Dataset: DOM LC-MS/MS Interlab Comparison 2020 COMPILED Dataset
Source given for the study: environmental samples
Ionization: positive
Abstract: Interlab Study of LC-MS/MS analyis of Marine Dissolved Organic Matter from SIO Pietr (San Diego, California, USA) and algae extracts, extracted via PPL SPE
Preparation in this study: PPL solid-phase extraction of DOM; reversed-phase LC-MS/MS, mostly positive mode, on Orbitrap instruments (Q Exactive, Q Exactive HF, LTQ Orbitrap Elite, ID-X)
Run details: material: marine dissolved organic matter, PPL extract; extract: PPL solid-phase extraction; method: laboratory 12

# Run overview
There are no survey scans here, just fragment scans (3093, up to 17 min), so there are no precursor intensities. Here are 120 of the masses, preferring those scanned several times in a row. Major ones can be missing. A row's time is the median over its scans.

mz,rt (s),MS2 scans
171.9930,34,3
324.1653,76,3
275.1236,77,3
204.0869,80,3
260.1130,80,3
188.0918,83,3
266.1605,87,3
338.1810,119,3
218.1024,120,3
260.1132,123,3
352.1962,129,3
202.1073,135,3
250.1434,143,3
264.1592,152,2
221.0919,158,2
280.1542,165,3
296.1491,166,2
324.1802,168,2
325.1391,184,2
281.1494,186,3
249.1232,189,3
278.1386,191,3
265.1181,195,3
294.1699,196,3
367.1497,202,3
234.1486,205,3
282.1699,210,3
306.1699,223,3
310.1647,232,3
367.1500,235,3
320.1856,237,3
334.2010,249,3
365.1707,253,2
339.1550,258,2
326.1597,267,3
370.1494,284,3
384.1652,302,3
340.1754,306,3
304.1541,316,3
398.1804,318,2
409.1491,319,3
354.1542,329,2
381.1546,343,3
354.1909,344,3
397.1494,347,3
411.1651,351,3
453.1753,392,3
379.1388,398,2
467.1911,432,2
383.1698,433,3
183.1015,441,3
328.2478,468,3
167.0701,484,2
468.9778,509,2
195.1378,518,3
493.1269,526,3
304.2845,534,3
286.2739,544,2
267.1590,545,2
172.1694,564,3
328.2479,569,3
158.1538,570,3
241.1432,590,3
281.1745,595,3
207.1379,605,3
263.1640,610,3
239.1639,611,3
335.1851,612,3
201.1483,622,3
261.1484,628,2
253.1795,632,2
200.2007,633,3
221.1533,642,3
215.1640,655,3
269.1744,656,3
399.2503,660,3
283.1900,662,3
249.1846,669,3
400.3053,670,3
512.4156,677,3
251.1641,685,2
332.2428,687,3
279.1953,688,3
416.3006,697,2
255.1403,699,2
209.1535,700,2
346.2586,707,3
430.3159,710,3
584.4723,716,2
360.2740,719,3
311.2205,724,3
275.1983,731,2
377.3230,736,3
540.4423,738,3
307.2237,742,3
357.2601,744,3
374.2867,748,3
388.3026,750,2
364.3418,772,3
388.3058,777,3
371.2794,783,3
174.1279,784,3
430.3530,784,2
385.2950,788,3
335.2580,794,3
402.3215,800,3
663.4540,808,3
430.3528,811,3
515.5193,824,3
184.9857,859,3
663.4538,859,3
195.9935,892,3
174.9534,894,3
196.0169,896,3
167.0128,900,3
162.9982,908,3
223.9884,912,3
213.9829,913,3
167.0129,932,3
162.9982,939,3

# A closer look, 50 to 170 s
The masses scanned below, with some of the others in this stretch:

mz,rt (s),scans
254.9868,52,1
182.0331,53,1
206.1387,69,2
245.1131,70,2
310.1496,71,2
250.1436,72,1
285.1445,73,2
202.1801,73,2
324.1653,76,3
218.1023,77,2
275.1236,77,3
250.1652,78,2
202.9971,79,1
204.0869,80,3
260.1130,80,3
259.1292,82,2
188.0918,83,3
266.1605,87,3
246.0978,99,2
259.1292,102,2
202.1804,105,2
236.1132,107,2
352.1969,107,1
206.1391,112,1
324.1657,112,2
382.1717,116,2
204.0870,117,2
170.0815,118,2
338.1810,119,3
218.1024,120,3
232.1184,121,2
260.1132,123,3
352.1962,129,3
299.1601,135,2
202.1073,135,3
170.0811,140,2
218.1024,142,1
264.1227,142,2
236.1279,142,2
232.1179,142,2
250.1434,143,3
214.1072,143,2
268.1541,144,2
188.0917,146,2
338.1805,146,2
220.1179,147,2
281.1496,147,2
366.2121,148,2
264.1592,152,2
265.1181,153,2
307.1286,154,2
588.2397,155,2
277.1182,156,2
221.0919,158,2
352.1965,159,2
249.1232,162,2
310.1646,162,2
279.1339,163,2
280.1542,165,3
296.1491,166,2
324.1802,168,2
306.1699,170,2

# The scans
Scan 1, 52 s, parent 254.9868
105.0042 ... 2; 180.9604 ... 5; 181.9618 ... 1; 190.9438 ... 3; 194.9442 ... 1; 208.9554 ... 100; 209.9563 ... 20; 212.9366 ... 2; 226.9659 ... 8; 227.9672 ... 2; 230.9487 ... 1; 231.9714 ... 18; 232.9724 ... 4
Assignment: Reads as inorganic or metal-containing ion.

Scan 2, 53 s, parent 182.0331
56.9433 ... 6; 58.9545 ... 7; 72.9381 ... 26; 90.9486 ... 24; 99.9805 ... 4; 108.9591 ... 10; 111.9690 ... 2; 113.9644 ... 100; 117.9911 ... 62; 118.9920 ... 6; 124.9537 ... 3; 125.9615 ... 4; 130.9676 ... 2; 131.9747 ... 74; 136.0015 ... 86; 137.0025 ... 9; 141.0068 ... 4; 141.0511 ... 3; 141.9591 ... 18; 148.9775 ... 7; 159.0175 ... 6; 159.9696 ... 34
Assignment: Reads as inorganic or metal-containing ion.

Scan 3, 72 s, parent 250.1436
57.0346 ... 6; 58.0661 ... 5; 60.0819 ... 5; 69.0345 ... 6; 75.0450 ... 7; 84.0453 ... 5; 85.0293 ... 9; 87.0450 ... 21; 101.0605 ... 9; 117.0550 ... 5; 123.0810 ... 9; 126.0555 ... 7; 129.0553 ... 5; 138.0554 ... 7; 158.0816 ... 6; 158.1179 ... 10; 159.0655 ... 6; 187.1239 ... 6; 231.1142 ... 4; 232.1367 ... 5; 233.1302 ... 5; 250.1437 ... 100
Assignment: Ion formula probably C14H20NO3+.
Assigned peaks: 57.0346: C3H5O+ | 58.0661: C3H8N+ | 60.0819: C3H10N+ | 69.0345: C4H5O+ | 75.0450: C3H7O2+ | 84.0453: C4H6NO+ | 85.0293: C4H5O2+ | 87.0450: C4H7O2+ | 101.0605: C5H9O2+ | 117.0550: C5H9O3+ | 126.0555: C6H8NO2+ | 129.0553: C6H9O3+ | 138.0554: C7H8NO2+ | 158.0816: C7H12NO3+ (loss of C7H8) | 158.1179: C8H16NO2+ (loss of C6H4O) | 250.1437: C14H20NO3+ precursor

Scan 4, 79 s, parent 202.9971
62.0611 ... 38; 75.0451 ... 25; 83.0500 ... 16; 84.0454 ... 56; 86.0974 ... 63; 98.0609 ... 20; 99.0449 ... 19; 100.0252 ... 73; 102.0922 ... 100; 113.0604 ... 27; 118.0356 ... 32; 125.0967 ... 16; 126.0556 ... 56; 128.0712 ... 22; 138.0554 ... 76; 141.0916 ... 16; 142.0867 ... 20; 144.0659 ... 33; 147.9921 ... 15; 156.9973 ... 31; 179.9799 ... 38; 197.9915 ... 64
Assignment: No confident formula. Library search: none.

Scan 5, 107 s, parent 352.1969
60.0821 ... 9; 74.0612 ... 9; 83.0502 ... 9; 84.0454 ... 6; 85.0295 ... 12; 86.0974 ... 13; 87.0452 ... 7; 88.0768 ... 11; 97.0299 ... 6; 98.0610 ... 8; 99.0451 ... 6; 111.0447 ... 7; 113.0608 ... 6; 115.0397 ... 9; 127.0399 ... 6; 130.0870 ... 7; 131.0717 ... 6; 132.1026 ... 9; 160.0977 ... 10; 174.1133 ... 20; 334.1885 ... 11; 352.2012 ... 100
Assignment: Losses from the precursor: H2O to 334.1885. Fragments with one fitting formula: 174.1133 C8H16NO3+, 160.0977 C7H14NO3+, 132.1026 C6H14NO2+, 130.0870 C6H12NO2+, 127.0399 C6H7O3+, 115.0397 C5H7O3+, 113.0608 C6H9O2+, 111.0447 C6H7O2+, 99.0451 C5H7O2+, 98.0610 C5H8NO+, 86.0974 C5H12N+, 84.0454 C4H6NO+. Commonly read as 86.0974 (leucine or isoleucine immonium), 84.0454 (glutamate or glutamine fragment), though other structures fit. No confident formula. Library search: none.

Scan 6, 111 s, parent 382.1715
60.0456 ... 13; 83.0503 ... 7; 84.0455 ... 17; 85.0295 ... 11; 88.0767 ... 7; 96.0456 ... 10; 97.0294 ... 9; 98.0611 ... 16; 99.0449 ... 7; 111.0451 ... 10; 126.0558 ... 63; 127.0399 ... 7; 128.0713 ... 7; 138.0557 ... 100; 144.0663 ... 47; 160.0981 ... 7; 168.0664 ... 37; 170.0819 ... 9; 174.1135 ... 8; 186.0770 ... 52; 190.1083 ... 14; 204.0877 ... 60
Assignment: [M+H]+ of C15H27NO10; a weak lead is alpha-Fucp-(1->3)-GlcpNAcOMe, COC1OC(CO)C(O)C(OC2OC(C)C(O)C(O)C2O)C1NC(C)=O or something close to it. Class: Organooxygen compounds.
Assigned peaks: 60.0456: C2H6NO+ | 83.0503: C5H7O+ | 84.0455: C4H6NO+ | 85.0295: C4H5O2+ | 88.0767: C4H10NO+ | 96.0456: C5H6NO+ | 97.0294: C5H5O2+ | 98.0611: C5H8NO+ | 99.0449: C5H7O2+ | 111.0451: C6H7O2+ | 126.0558: C6H8NO2+ | 127.0399: C6H7O3+ | 128.0713: C6H10NO2+ | 138.0557: C7H8NO2+ | 144.0663: C6H10NO3+ | 160.0981: C7H14NO3+ | 168.0664: C8H10NO3+ | 170.0819: C8H12NO3+ | 174.1135: C8H16NO3+ | 186.0770: C8H12NO4+ | 190.1083: C8H16NO4+ | 204.0877: C8H14NO5+

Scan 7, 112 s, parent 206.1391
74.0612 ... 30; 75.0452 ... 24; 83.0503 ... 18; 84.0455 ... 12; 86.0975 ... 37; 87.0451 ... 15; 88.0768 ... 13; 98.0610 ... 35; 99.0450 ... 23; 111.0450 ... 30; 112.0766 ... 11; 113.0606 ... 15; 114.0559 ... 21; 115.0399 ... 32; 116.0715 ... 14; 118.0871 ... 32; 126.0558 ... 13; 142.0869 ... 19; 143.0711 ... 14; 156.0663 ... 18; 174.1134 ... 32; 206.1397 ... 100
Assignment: Likely formula C9H19NO4 ([M+H]+, ion C9H20NO4+).
Assigned peaks: 74.0612: C3H8NO+ | 75.0452: C3H7O2+ | 83.0503: C5H7O+ | 84.0455: C4H6NO+ | 86.0975: C5H12N+ | 87.0451: C4H7O2+ | 88.0768: C4H10NO+ | 98.0610: C5H8NO+ | 99.0450: C5H7O2+ | 111.0450: C6H7O2+ | 112.0766: C6H10NO+ | 113.0606: C6H9O2+ | 116.0715: C5H10NO2+ (loss of C4H10O2) | 118.0871: C5H12NO2+ (loss of C4H8O2) | 126.0558: C6H8NO2+ | 142.0869: C7H12NO2+ | 143.0711: C7H11O3+ | 174.1134: C8H16NO3+ (loss of CH4O) | 206.1397: C9H20NO4+ precursor

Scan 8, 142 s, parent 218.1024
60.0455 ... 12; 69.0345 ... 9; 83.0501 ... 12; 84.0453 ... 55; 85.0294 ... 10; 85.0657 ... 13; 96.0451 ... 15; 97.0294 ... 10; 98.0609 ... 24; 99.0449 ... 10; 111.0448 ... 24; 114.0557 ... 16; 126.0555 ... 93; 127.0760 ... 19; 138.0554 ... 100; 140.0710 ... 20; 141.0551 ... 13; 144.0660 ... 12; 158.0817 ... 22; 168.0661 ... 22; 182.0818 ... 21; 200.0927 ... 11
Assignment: The ion is C9H16NO5+. May be an in-source fragment.
Assigned peaks: 60.0455: C2H6NO+ | 69.0345: C4H5O+ | 83.0501: C5H7O+ | 84.0453: C4H6NO+ | 85.0294: C4H5O2+ | 85.0657: C5H9O+ | 96.0451: C5H6NO+ | 97.0294: C5H5O2+ | 98.0609: C5H8NO+ | 99.0449: C5H7O2+ | 111.0448: C6H7O2+ | 114.0557: C5H8NO2+ | 126.0555: C6H8NO2+ (loss of C3H8O3) | 127.0760: C7H11O2+ (loss of C2H5NO3) | 138.0554: C7H8NO2+ | 140.0710: C7H10NO2+ (loss of C2H6O3) | 141.0551: C7H9O3+ (loss of C2H7NO2) | 144.0660: C6H10NO3+ (loss of C3H6O2) | 158.0817: C7H12NO3+ (loss of C2H4O2) | 168.0661: C8H10NO3+ | 182.0818: C9H12NO3+ (loss of 2 H2O) | 200.0927: C9H14NO4+ (loss of H2O)

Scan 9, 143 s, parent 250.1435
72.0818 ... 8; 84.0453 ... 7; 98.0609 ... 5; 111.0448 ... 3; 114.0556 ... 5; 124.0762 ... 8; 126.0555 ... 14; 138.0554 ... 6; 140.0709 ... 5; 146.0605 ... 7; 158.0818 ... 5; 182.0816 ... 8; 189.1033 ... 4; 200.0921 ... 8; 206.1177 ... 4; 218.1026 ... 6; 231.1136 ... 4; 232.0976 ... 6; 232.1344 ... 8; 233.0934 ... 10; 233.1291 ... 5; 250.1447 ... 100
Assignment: The ion is C14H20NO3+.
Assigned peaks: 72.0818: C4H10N+ | 84.0453: C4H6NO+ | 98.0609: C5H8NO+ | 111.0448: C6H7O2+ | 114.0556: C5H8NO2+ | 124.0762: C7H10NO+ | 126.0555: C6H8NO2+ | 138.0554: C7H8NO2+ | 140.0709: C7H10NO2+ | 146.0605: C9H8NO+ | 158.0818: C7H12NO3+ (loss of C7H8) | 182.0816: C9H12NO3+ (loss of C5H8) | 206.1177: C12H16NO2+ (loss of C2H4O) | 232.1344: C14H18NO2+ (loss of H2O) | 250.1447: C14H20NO3+ precursor

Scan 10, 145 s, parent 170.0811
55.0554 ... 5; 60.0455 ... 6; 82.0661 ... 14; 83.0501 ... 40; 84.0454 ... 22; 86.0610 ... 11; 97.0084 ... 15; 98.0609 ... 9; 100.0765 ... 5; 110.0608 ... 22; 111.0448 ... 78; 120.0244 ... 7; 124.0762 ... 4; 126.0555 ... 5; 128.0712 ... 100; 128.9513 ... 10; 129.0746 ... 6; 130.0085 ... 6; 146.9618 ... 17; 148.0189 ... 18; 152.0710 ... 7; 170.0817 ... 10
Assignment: The ion is C8H12NO3+. May be an in-source fragment.
Assigned peaks: 55.0554: C4H7+ | 60.0455: C2H6NO+ | 82.0661: C5H8N+ (loss of C3H4O3) | 83.0501: C5H7O+ (loss of C3H5NO2) | 84.0454: C4H6NO+ (loss of C4H6O2) | 86.0610: C4H8NO+ (loss of C4H4O2) | 98.0609: C5H8NO+ (loss of C3H4O2) | 100.0765: C5H10NO+ (loss of C3H2O2) | 110.0608: C6H8NO+ (loss of C2H4O2) | 111.0448: C6H7O2+ (loss of C2H5NO) | 124.0762: C7H10NO+ (loss of CH2O2) | 126.0555: C6H8NO2+ (loss of C2H4O) | 128.0712: C6H10NO2+ (loss of C2H2O) | 152.0710: C8H10NO2+ (loss of H2O) | 170.0817: C8H12NO3+ precursor

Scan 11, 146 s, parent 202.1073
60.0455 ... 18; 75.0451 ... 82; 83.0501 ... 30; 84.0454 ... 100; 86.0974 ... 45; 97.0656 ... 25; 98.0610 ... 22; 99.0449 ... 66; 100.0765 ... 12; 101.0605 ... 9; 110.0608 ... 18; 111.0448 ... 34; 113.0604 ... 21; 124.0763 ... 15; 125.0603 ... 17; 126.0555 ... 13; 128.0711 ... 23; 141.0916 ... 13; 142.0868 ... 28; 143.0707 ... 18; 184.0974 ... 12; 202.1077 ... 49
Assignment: The ion is C9H16NO4+.
Assigned peaks: 60.0455: C2H6NO+ | 75.0451: C3H7O2+ | 83.0501: C5H7O+ | 84.0454: C4H6NO+ | 86.0974: C5H12N+ | 97.0656: C6H9O+ | 98.0610: C5H8NO+ | 99.0449: C5H7O2+ | 100.0765: C5H10NO+ | 101.0605: C5H9O2+ | 110.0608: C6H8NO+ (loss of C3H8O3) | 111.0448: C6H7O2+ (loss of C3H9NO2) | 113.0604: C6H9O2+ (loss of C3H7NO2) | 124.0763: C7H10NO+ (loss of C2H6O3) | 125.0603: C7H9O2+ (loss of C2H7NO2) | 126.0555: C6H8NO2+ (loss of C3H8O2) | 128.0711: C6H10NO2+ (loss of C3H6O2) | 141.0916: C8H13O2+ (loss of CH3NO2) | 142.0868: C7H12NO2+ (loss of C2H4O2) | 143.0707: C7H11O3+ (loss of C2H5NO) | 184.0974: C9H14NO3+ (loss of H2O) | 202.1077: C9H16NO4+ precursor

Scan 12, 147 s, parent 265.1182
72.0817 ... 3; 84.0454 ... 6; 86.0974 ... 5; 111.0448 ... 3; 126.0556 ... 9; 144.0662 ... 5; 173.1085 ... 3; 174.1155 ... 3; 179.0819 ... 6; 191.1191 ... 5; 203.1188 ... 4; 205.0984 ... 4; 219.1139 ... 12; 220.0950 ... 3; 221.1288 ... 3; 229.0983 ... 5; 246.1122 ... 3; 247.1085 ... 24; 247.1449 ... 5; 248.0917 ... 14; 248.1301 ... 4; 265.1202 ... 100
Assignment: The ion is C13H17N2O4+.
Assigned peaks: 72.0817: C4H10N+ | 84.0454: C4H6NO+ | 86.0974: C5H12N+ | 111.0448: C6H7O2+ | 126.0556: C6H8NO2+ | 144.0662: C6H10NO3+ | 173.1085: C11H13N2+ (loss of C2H4O4) | 174.1155: C11H14N2+• | 179.0819: C9H11N2O2+ (loss of C4H6O2) | 191.1191: C11H15N2O+ (loss of C2H2O3) | 203.1188: C12H15N2O+ (loss of CH2O3) | 205.0984: C11H13N2O2+ (loss of C2H4O2) | 219.1139: C12H15N2O2+ (loss of CH2O2) | 221.1288: C12H17N2O2+ (loss of CO2) | 229.0983: C13H13N2O2+ (loss of 2 H2O) | 247.1085: C13H15N2O3+ (loss of H2O) | 265.1202: C13H17N2O4+ precursor

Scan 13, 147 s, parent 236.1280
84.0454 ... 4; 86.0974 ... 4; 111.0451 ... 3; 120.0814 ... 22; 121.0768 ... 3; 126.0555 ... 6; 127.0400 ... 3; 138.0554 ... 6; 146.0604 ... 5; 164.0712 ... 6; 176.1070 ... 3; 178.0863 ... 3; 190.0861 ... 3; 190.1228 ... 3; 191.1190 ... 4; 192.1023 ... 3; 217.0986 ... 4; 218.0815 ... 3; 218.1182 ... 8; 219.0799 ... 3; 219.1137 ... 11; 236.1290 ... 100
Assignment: The ion is C13H18NO3+.
Assigned peaks: 84.0454: C4H6NO+ | 86.0974: C5H12N+ | 111.0451: C6H7O2+ | 120.0814: C8H10N+ | 126.0555: C6H8NO2+ | 127.0400: C6H7O3+ | 138.0554: C7H8NO2+ (loss of C6H10O) | 146.0604: C9H8NO+ (loss of C4H10O2) | 164.0712: C9H10NO2+ (loss of C4H8O) | 176.1070: C11H14NO+ (loss of C2H4O2) | 178.0863: C10H12NO2+ (loss of C3H6O) | 190.1228: C12H16NO+ (loss of CH2O2) | 192.1023: C11H14NO2+ (loss of C2H4O) | 218.1182: C13H16NO2+ (loss of H2O) | 236.1290: C13H18NO3+ precursor

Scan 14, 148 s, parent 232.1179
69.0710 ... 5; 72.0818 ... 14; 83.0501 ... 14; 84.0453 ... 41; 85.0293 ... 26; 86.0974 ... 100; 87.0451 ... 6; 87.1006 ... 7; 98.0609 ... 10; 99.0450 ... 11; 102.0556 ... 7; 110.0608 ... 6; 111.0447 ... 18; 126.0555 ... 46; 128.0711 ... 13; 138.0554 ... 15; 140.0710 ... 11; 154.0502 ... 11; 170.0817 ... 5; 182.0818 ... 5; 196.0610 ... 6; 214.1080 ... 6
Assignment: The ion is C10H18NO5+.
Assigned peaks: 69.0710: C5H9+ | 72.0818: C4H10N+ | 83.0501: C5H7O+ | 84.0453: C4H6NO+ | 85.0293: C4H5O2+ | 86.0974: C5H12N+ | 87.0451: C4H7O2+ | 98.0609: C5H8NO+ | 99.0450: C5H7O2+ | 102.0556: C4H8NO2+ | 110.0608: C6H8NO+ | 111.0447: C6H7O2+ | 126.0555: C6H8NO2+ | 128.0711: C6H10NO2+ | 138.0554: C7H8NO2+ | 140.0710: C7H10NO2+ (loss of C3H8O3) | 154.0502: C7H8NO3+ | 170.0817: C8H12NO3+ (loss of C2H6O2) | 182.0818: C9H12NO3+ | 214.1080: C10H16NO4+ (loss of H2O)

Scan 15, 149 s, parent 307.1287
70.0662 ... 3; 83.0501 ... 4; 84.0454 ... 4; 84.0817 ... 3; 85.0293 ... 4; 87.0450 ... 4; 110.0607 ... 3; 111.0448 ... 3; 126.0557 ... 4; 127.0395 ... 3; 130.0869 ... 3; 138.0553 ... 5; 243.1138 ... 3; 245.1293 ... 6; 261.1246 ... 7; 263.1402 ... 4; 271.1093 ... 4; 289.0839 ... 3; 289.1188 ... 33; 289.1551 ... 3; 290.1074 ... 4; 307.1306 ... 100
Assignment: The ion is C15H19N2O5+.
Assigned peaks: 70.0662: C4H8N+ | 83.0501: C5H7O+ | 84.0454: C4H6NO+ | 84.0817: C5H10N+ | 85.0293: C4H5O2+ | 87.0450: C4H7O2+ | 110.0607: C6H8NO+ | 111.0448: C6H7O2+ | 126.0557: C6H8NO2+ | 127.0395: C6H7O3+ | 130.0869: C6H12NO2+ | 138.0553: C7H8NO2+ | 243.1138: C14H15N2O2+ (loss of CH2O2 + H2O) | 245.1293: C14H17N2O2+ (loss of CH2O3) | 261.1246: C14H17N2O3+ (loss of CH2O2) | 263.1402: C14H19N2O3+ (loss of CO2) | 271.1093: C15H15N2O3+ (loss of 2 H2O) | 289.1188: C15H17N2O4+ (loss of H2O) | 307.1306: C15H19N2O5+ precursor

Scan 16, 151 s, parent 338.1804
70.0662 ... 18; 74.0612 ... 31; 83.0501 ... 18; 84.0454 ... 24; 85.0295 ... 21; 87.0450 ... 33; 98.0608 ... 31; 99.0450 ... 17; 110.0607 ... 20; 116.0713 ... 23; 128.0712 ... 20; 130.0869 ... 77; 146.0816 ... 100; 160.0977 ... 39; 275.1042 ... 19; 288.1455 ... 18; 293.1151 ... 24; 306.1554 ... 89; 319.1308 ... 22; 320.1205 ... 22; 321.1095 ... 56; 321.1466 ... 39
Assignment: Likely formula C14H27NO8 ([M+H]+, ion C14H28NO8+). Class: Organooxygen compounds.
Assigned peaks: 70.0662: C4H8N+ | 74.0612: C3H8NO+ | 83.0501: C5H7O+ | 84.0454: C4H6NO+ | 85.0295: C4H5O2+ | 87.0450: C4H7O2+ | 98.0608: C5H8NO+ | 99.0450: C5H7O2+ | 110.0607: C6H8NO+ | 116.0713: C5H10NO2+ | 128.0712: C6H10NO2+ | 130.0869: C6H12NO2+ | 146.0816: C6H12NO3+ | 160.0977: C7H14NO3+ | 288.1455: C13H22NO6+ | 306.1554: C13H24NO7+ (loss of CH4O)

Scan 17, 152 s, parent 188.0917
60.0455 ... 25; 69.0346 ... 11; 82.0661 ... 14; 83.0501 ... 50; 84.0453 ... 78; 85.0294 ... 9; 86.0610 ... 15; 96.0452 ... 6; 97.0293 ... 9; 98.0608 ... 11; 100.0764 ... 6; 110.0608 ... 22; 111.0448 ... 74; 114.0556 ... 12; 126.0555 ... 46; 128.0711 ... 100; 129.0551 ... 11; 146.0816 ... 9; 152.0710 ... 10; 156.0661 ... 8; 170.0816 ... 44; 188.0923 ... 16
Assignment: The ion is C8H14NO4+. Class: Organooxygen compounds.
Assigned peaks: 60.0455: C2H6NO+ | 69.0346: C4H5O+ | 82.0661: C5H8N+ | 83.0501: C5H7O+ | 84.0453: C4H6NO+ | 85.0294: C4H5O2+ | 86.0610: C4H8NO+ | 96.0452: C5H6NO+ (loss of C3H8O3) | 97.0293: C5H5O2+ (loss of C3H9NO2) | 98.0608: C5H8NO+ (loss of C3H6O3) | 100.0764: C5H10NO+ (loss of C3H4O3) | 110.0608: C6H8NO+ (loss of C2H6O3) | 111.0448: C6H7O2+ (loss of C2H7NO2) | 114.0556: C5H8NO2+ (loss of C3H6O2) | 126.0555: C6H8NO2+ (loss of C2H6O2) | 128.0711: C6H10NO2+ (loss of C2H4O2) | 129.0551: C6H9O3+ (loss of C2H5NO) | 146.0816: C6H12NO3+ (loss of C2H2O) | 152.0710: C8H10NO2+ (loss of 2 H2O) | 156.0661: C7H10NO3+ (loss of CH4O) | 170.0816: C8H12NO3+ (loss of H2O) | 188.0923: C8H14NO4+ precursor

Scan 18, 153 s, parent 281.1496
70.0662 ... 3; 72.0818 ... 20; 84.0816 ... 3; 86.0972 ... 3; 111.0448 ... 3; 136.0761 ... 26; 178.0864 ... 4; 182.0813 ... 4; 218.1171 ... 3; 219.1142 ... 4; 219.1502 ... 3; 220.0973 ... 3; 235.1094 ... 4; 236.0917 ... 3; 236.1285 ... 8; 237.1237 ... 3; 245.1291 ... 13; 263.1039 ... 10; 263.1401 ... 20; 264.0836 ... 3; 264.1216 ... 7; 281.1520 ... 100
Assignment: The ion is C14H21N2O4+. Class: Carboxylic acids and derivatives.
Assigned peaks: 70.0662: C4H8N+ | 72.0818: C4H10N+ | 84.0816: C5H10N+ | 86.0972: C5H12N+ | 111.0448: C6H7O2+ | 136.0761: C8H10NO+ | 178.0864: C10H12NO2+ | 182.0813: C9H12NO3+ (loss of C5H9NO) | 219.1142: C12H15N2O2+ (loss of C2H6O2) | 219.1502: C13H19N2O+ (loss of CH2O3) | 220.0973: C12H14NO3+ (loss of C2H7NO) | 235.1094: C12H15N2O3+ (loss of C2H6O) | 236.1285: C13H18NO3+ (loss of CH3NO) | 237.1237: C12H17N2O3+ (loss of C2H4O) | 245.1291: C14H17N2O2+ (loss of 2 H2O) | 263.1401: C14H19N2O3+ (loss of H2O) | 281.1520: C14H21N2O4+ precursor

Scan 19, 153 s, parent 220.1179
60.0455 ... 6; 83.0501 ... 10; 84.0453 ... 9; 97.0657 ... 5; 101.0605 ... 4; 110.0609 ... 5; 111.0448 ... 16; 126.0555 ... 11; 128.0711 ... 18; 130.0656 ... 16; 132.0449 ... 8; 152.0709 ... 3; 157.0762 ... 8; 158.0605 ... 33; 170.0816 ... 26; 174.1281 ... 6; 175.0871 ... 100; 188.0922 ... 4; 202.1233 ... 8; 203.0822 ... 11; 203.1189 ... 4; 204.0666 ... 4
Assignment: Likely formula C9H17NO5 ([M+H]+, ion C9H18NO5+).

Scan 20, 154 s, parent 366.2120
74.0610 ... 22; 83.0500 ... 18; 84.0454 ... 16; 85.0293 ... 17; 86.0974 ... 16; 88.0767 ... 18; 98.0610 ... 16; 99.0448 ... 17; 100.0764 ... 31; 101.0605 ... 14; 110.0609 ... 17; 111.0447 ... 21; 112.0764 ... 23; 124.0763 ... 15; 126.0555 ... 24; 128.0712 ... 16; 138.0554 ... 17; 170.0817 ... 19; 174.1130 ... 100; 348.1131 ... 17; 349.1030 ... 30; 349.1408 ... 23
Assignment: Likely formula C16H31NO8 ([M+H]+, ion C16H32NO8+). Class: Organooxygen compounds.
Assigned peaks: 74.0610: C3H8NO+ | 83.0500: C5H7O+ | 84.0454: C4H6NO+ | 85.0293: C4H5O2+ | 86.0974: C5H12N+ | 88.0767: C4H10NO+ | 98.0610: C5H8NO+ | 99.0448: C5H7O2+ | 100.0764: C5H10NO+ | 101.0605: C5H9O2+ | 110.0609: C6H8NO+ | 111.0447: C6H7O2+ | 112.0764: C6H10NO+ | 124.0763: C7H10NO+ | 126.0555: C6H8NO2+ | 128.0712: C6H10NO2+ | 138.0554: C7H8NO2+ | 170.0817: C8H12NO3+ | 174.1130: C8H16NO3+

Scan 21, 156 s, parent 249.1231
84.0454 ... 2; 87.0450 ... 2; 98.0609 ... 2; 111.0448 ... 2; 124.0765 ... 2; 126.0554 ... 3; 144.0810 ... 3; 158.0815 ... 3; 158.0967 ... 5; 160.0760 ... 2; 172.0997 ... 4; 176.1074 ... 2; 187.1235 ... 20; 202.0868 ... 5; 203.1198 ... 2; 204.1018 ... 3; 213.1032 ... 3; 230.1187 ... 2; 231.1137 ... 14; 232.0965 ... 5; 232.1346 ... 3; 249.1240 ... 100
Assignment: The ion is C13H17N2O3+.
Assigned peaks: 84.0454: C4H6NO+ | 87.0450: C4H7O2+ | 98.0609: C5H8NO+ | 111.0448: C6H7O2+ | 124.0765: C7H10NO+ | 126.0554: C6H8NO2+ | 144.0810: C10H10N+ | 158.0815: C7H12NO3+ (loss of C6H5N) | 158.0967: C11H12N+ (loss of C2H5NO3) | 160.0760: C10H10NO+ (loss of C3H7NO2) | 172.0997: C11H12N2+• | 176.1074: C11H14NO+ (loss of C2H3NO2) | 187.1235: C12H15N2+ (loss of CH2O3) | 202.0868: C12H12NO2+ (loss of CH5NO) | 203.1198: C12H15N2O+ (loss of CH2O2) | 213.1032: C13H13N2O+ (loss of 2 H2O) | 231.1137: C13H15N2O2+ (loss of H2O) | 249.1240: C13H17N2O3+ precursor

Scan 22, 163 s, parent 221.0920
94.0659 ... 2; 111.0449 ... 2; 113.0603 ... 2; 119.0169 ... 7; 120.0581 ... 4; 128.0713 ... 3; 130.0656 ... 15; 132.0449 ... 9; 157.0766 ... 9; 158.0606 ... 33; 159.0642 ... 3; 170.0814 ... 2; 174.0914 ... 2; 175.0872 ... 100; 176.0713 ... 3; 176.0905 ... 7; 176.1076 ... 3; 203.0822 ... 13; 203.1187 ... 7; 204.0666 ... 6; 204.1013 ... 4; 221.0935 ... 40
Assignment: The ion is C11H13N2O3+.
Assigned peaks: 130.0656: C9H8N+ (loss of C2H5NO3) | 132.0449: C8H6NO+ (loss of C3H7NO2) | 157.0766: C10H9N2+ (loss of CH2O2 + H2O) | 158.0606: C10H8NO+ (loss of CH5NO2) | 175.0872: C10H11N2O+ (loss of CH2O2) | 203.0822: C11H11N2O2+ (loss of H2O) | 204.0666: C11H10NO3+ (loss of NH3) | 221.0935: C11H13N2O3+ precursor

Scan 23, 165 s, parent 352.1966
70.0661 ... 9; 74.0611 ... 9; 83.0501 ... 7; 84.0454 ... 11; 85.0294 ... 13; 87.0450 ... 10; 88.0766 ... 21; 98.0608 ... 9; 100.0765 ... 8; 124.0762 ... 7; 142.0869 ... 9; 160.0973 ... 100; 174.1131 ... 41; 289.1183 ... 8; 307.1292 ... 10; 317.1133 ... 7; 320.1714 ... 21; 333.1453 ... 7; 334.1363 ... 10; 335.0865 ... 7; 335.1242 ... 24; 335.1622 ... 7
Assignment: Likely formula C15H29NO8 ([M+H]+, ion C15H30NO8+). Class: Organooxygen compounds.
Assigned peaks: 70.0661: C4H8N+ | 74.0611: C3H8NO+ | 83.0501: C5H7O+ | 84.0454: C4H6NO+ | 85.0294: C4H5O2+ | 87.0450: C4H7O2+ | 88.0766: C4H10NO+ | 98.0608: C5H8NO+ | 100.0765: C5H10NO+ | 124.0762: C7H10NO+ | 142.0869: C7H12NO2+ | 160.0973: C7H14NO3+ | 174.1131: C8H16NO3+ | 320.1714: C14H26NO7+ (loss of CH4O)

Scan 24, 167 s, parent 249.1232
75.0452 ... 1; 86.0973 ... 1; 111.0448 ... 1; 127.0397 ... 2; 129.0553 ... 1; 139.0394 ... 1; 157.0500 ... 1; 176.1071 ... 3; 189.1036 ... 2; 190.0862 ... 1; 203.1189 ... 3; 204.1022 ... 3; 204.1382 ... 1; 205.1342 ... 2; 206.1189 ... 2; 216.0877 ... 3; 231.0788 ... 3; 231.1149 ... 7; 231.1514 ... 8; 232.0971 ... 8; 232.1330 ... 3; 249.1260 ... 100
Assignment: The ion is C13H17N2O3+.
Assigned peaks: 75.0452: C3H7O2+ | 86.0973: C5H12N+ | 111.0448: C6H7O2+ | 127.0397: C6H7O3+ | 129.0553: C6H9O3+ | 139.0394: C7H7O3+ | 176.1071: C11H14NO+ (loss of C2H3NO2) | 189.1036: C11H13N2O+ (loss of C2H4O2) | 203.1189: C12H15N2O+ (loss of CH2O2) | 204.1022: C12H14NO2+ (loss of CH3NO) | 205.1342: C12H17N2O+ (loss of CO2) | 206.1189: C12H16NO2+ (loss of HNCO) | 231.1149: C13H15N2O2+ (loss of H2O) | 232.0971: C13H14NO3+ (loss of NH3) | 249.1260: C13H17N2O3+ precursor

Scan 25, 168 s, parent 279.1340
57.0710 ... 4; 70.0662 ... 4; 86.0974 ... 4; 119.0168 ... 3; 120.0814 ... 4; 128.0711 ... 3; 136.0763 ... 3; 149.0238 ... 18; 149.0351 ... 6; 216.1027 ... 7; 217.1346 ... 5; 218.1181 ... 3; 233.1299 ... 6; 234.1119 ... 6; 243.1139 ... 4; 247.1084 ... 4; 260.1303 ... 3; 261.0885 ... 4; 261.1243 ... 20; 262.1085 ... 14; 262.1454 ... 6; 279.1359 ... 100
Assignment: Ion formula probably C14H19N2O4+.
Assigned peaks: 57.0710: C4H9+ | 70.0662: C4H8N+ | 86.0974: C5H12N+ | 120.0814: C8H10N+ | 128.0711: C6H10NO2+ | 136.0763: C8H10NO+ | 149.0238: C8H5O3+ | 149.0351: C7H5N2O2+ | 216.1027: C13H14NO2+ (loss of CH5NO2) | 217.1346: C13H17N2O+ (loss of CH2O3) | 218.1181: C13H16NO2+ (loss of CH3NO2) | 233.1299: C13H17N2O2+ (loss of CH2O2) | 243.1139: C14H15N2O2+ (loss of 2 H2O) | 247.1084: C13H15N2O3+ (loss of CH4O) | 261.1243: C14H17N2O3+ (loss of H2O) | 262.1085: C14H16NO4+ (loss of NH3) | 279.1359: C14H19N2O4+ precursor

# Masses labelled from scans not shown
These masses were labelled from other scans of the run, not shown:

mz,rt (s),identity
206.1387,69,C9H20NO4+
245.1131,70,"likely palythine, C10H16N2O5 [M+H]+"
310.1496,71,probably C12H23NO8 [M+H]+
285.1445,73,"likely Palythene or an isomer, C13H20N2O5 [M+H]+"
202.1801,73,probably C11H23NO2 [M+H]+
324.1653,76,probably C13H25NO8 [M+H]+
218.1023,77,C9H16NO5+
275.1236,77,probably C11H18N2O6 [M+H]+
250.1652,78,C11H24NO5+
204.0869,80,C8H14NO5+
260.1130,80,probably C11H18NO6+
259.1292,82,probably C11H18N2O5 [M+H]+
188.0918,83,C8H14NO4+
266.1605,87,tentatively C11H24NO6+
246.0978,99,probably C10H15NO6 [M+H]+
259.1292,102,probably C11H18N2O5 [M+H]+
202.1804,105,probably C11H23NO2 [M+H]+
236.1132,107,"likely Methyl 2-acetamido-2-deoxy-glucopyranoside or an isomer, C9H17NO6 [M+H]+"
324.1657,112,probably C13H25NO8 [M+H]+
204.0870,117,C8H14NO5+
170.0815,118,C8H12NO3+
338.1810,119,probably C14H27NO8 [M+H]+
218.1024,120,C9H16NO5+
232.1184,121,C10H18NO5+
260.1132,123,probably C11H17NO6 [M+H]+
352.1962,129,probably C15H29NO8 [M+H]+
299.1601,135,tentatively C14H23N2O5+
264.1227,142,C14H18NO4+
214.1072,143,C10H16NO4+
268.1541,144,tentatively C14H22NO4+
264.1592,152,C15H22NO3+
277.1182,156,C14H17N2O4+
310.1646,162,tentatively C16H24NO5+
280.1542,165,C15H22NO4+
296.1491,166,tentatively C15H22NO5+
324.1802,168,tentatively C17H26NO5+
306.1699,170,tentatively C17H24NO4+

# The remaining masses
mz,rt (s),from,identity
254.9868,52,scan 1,probably an inorganic or metal-containing ion
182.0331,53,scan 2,probably an inorganic or metal-containing ion
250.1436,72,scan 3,tentatively C14H20NO3+
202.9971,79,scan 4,no label
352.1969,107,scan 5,no label
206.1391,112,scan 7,probably C9H19NO4 [M+H]+
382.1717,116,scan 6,"tentatively alpha-Fucp-(1->3)-GlcpNAcOMe or an isomer, C15H27NO10 [M+H]+"
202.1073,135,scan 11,C9H16NO4+
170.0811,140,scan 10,C8H12NO3+
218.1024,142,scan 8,C9H16NO5+
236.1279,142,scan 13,C13H18NO3+
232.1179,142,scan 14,C10H18NO5+
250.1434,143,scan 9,C14H20NO3+
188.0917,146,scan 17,C8H14NO4+
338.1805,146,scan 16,probably C14H27NO8 [M+H]+
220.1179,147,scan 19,probably C9H17NO5 [M+H]+
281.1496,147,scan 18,C14H21N2O4+
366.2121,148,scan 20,probably C16H31NO8 [M+H]+
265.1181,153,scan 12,C13H17N2O4+
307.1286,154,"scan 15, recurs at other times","C15H19N2O5+ (perhaps background, or a peak's tail)"
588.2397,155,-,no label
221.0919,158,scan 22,C11H13N2O3+
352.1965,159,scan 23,probably C15H29NO8 [M+H]+
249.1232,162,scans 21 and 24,C13H17N2O3+
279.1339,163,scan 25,tentatively C14H19N2O4+